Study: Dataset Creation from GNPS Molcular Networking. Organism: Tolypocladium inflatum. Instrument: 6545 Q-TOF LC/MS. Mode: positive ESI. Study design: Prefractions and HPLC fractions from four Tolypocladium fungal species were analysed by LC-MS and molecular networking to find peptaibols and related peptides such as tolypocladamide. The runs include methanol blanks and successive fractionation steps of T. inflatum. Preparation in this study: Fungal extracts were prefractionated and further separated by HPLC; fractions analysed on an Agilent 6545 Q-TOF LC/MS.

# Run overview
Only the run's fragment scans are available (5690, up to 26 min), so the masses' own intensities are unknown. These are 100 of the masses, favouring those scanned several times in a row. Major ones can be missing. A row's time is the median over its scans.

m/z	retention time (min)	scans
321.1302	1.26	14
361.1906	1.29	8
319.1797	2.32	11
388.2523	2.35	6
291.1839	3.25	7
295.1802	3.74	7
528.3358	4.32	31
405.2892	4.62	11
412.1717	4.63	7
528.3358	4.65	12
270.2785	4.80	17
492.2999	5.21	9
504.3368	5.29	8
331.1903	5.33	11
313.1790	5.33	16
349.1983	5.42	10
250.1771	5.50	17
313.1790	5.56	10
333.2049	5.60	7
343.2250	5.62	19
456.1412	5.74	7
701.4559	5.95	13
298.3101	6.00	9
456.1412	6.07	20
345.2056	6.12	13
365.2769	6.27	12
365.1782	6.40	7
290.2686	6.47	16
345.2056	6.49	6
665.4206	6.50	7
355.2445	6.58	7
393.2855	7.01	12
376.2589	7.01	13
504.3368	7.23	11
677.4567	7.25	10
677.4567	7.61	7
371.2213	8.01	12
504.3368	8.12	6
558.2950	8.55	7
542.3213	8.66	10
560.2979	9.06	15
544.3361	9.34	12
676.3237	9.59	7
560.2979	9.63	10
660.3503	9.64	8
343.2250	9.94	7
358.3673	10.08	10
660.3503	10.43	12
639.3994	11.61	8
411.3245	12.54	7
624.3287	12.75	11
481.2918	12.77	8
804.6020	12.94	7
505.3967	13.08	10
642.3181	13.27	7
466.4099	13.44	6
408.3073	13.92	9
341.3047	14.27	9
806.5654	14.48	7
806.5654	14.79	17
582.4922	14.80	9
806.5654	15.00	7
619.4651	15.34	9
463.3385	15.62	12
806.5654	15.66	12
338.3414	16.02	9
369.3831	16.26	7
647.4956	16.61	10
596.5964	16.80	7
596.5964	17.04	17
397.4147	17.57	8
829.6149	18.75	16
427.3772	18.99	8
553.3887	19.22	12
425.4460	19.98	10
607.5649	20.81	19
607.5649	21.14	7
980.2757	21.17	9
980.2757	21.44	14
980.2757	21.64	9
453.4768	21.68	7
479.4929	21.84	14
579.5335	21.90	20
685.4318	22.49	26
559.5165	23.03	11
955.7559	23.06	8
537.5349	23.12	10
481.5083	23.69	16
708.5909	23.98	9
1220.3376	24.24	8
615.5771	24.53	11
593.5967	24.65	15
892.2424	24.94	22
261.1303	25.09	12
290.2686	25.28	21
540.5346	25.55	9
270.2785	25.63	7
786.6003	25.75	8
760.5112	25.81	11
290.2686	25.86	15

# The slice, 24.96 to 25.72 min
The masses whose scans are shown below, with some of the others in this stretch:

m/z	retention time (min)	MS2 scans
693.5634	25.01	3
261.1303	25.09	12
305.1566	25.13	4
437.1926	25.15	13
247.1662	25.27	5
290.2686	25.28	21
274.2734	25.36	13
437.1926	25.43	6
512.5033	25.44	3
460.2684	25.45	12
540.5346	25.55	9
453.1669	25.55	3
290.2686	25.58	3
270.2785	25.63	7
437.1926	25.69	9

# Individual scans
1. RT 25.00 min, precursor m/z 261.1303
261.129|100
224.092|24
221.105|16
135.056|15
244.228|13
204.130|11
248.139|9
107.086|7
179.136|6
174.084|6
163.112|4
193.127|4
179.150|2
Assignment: Low-mass fragments fit 163.112 C11H15O+, 107.086 C8H11+.

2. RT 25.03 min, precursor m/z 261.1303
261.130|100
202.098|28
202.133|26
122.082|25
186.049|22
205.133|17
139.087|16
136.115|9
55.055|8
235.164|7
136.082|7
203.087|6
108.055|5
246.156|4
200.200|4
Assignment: Low-mass fragments fit 122.082 C4H12NO3+, 55.055 C4H7+.

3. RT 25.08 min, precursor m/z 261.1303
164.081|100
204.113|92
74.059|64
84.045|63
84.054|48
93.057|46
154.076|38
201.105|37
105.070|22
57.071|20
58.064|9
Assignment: Low-mass fragments fit 105.070 C8H9+.

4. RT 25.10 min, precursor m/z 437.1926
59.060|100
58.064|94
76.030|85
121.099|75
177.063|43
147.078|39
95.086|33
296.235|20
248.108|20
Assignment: Tentative composition C24H30NaO6+. A better scan would help confirm this. Much of the strong signal is not assigned to this ion.

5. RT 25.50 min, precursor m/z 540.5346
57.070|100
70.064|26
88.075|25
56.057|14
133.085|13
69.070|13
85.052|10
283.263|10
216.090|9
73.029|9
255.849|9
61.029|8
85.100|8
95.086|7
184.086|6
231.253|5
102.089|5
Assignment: Tentative composition C34H70NO3+. (p = 0.59).
Peak assignments: 283.263 = C18H35O2+; 95.086 = C7H11+; 73.029 = C3H5O2+; 69.070 = C5H9+; 61.029 = C2H5O2+; 57.070 = C4H9+

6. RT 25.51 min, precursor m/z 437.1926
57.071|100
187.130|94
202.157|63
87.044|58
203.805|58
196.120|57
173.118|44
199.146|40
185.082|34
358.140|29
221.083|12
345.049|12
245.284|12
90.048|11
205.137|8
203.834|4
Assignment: Tentative composition C24H30NaO6+. A better scan would help confirm this.

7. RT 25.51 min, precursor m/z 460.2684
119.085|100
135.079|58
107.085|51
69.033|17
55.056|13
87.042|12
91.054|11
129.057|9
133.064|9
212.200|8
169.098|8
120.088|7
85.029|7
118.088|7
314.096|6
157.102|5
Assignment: Composition C26H38NO6+; not identified further. A better scan would help confirm this.

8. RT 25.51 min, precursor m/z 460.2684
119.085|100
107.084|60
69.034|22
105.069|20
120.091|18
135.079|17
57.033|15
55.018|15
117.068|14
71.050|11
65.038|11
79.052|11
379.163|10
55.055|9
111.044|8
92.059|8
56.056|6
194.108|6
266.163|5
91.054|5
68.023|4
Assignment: Tentative composition C26H38NO6+. A better scan would help confirm this. (p = 0.70).
Peak assignments: 119.085 = C9H11+; 111.044 = C6H7O2+; 105.069 = C8H9+; 91.054 = C7H7+; 69.034 = C4H5O+; 65.038 = C5H5+; 57.033 = C3H5O+; 55.055 = C4H7+; 55.018 = C3H3O+

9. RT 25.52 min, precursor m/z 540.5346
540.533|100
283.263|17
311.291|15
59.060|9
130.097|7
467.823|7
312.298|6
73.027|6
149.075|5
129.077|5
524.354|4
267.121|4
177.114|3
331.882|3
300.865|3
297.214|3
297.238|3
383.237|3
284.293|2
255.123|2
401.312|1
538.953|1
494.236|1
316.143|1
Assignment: Low-mass fragments fit 130.097 C5H12N3O+, 59.060 C2H7N2+.

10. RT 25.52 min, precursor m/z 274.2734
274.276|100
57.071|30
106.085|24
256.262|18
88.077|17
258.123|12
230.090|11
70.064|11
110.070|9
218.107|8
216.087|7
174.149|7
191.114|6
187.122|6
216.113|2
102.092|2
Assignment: Composition C16H36NO2+; not identified further.

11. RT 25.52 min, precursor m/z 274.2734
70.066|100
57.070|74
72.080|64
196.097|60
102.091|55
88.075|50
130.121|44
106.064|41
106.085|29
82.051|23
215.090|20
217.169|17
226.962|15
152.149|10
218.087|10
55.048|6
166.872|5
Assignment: Likely formula C16H35NO2 ([M+H]+, ion C16H36NO2+).

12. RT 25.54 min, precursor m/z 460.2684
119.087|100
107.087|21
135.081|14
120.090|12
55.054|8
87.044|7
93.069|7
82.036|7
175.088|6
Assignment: Composition C26H38NO6+; not identified further. A better scan would help confirm this. (p = 0.90).
Peak assignments: 135.081 = C9H11O+; 119.087 = C9H11+; 107.087 = C8H11+; 93.069 = C7H9+; 87.044 = C4H7O2+; 55.054 = C4H7+

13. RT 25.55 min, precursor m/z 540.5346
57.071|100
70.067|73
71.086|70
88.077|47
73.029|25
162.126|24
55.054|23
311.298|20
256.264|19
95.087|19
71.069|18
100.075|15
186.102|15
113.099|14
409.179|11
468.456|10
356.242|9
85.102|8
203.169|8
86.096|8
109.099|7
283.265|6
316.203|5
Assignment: Composition C34H70NO3+; not identified further. A better scan would help confirm this. (p = 0.90).
Peak assignments: 283.265 = C18H35O2+; 256.264 = C16H34NO+; 86.096 = C5H12N+; 85.102 = C6H13+; 73.029 = C3H5O2+; 71.086 = C5H11+; 57.071 = C4H9+; 55.054 = C4H7+

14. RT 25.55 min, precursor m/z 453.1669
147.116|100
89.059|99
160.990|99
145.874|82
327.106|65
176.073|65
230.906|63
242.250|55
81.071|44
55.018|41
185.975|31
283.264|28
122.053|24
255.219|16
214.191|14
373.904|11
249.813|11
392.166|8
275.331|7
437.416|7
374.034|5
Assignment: Low-mass fragments fit 147.116 C11H15+, 89.059 C4H9O2+, 81.071 C6H9+, 55.018 C3H3O+. Commonly read as 89.059 (polyethylene glycol unit), though other structures fit.

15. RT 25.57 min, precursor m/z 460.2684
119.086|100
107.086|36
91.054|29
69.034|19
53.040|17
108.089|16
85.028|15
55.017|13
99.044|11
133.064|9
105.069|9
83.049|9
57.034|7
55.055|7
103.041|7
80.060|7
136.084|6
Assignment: Composition C26H38NO6+; not identified further. A better scan would help confirm this. (p = 0.90).
Peak assignments: 133.064 = C9H9O+; 119.086 = C9H11+; 107.086 = C8H11+; 105.069 = C8H9+; 99.044 = C5H7O2+; 91.054 = C7H7+; 85.028 = C4H5O2+; 83.049 = C5H7O+; 69.034 = C4H5O+; 57.034 = C3H5O+; 55.055 = C4H7+; 53.040 = C4H5+

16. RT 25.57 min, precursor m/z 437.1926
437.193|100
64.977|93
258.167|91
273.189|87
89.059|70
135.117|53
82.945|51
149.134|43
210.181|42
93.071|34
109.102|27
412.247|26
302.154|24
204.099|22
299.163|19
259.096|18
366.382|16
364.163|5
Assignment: Tentative composition C24H30NaO6+. A better scan would help confirm this. Much of the strong signal is not assigned to this ion.

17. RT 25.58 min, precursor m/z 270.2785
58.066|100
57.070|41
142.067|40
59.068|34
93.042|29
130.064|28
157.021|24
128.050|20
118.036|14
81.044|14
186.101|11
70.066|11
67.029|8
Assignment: Tentative composition C17H36NO+.

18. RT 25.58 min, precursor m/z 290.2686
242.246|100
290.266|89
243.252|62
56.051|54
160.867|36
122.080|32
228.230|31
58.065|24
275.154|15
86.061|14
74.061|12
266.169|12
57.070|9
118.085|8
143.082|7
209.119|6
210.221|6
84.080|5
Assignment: Low-mass fragments fit 86.061 C4H8NO+, 74.061 C3H8NO+, 58.065 C3H8N+, 57.070 C4H9+.

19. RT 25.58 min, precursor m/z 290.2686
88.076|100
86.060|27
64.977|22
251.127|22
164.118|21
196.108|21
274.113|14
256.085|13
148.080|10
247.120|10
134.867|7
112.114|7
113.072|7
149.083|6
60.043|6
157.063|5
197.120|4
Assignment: Tentative composition C16H36NO3+. (p = 0.71).
Peak assignments: 88.076 = C4H10NO+; 86.060 = C4H8NO+

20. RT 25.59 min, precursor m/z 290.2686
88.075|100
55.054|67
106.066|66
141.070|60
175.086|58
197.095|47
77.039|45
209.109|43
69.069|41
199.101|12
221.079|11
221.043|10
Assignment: Tentative composition C16H36NO3+.

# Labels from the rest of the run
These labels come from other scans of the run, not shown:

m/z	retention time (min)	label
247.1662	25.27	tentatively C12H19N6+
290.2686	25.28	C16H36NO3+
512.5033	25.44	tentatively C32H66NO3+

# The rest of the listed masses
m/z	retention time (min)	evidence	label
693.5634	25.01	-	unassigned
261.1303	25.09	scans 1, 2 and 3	unassigned
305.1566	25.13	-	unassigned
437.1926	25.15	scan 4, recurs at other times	tentatively C24H30NaO6+ (the spectrum may be mixed) (perhaps background, or a peak's tail)
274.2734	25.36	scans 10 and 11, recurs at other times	probably C16H35NO2 [M+H]+ (perhaps background, or a peak's tail)
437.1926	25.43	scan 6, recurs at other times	tentatively C24H30NaO6+ (perhaps background, or a peak's tail)
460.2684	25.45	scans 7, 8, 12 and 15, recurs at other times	probably C26H38NO6+ (perhaps background, or a peak's tail)
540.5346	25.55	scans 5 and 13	tentatively C34H70NO3+
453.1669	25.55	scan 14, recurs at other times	unassigned (perhaps background, or a peak's tail)
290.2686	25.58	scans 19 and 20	tentatively C16H36NO3+
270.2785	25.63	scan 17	tentatively C17H36NO+
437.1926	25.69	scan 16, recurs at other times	tentatively C24H30NaO6+ (the spectrum may be mixed) (perhaps background, or a peak's tail)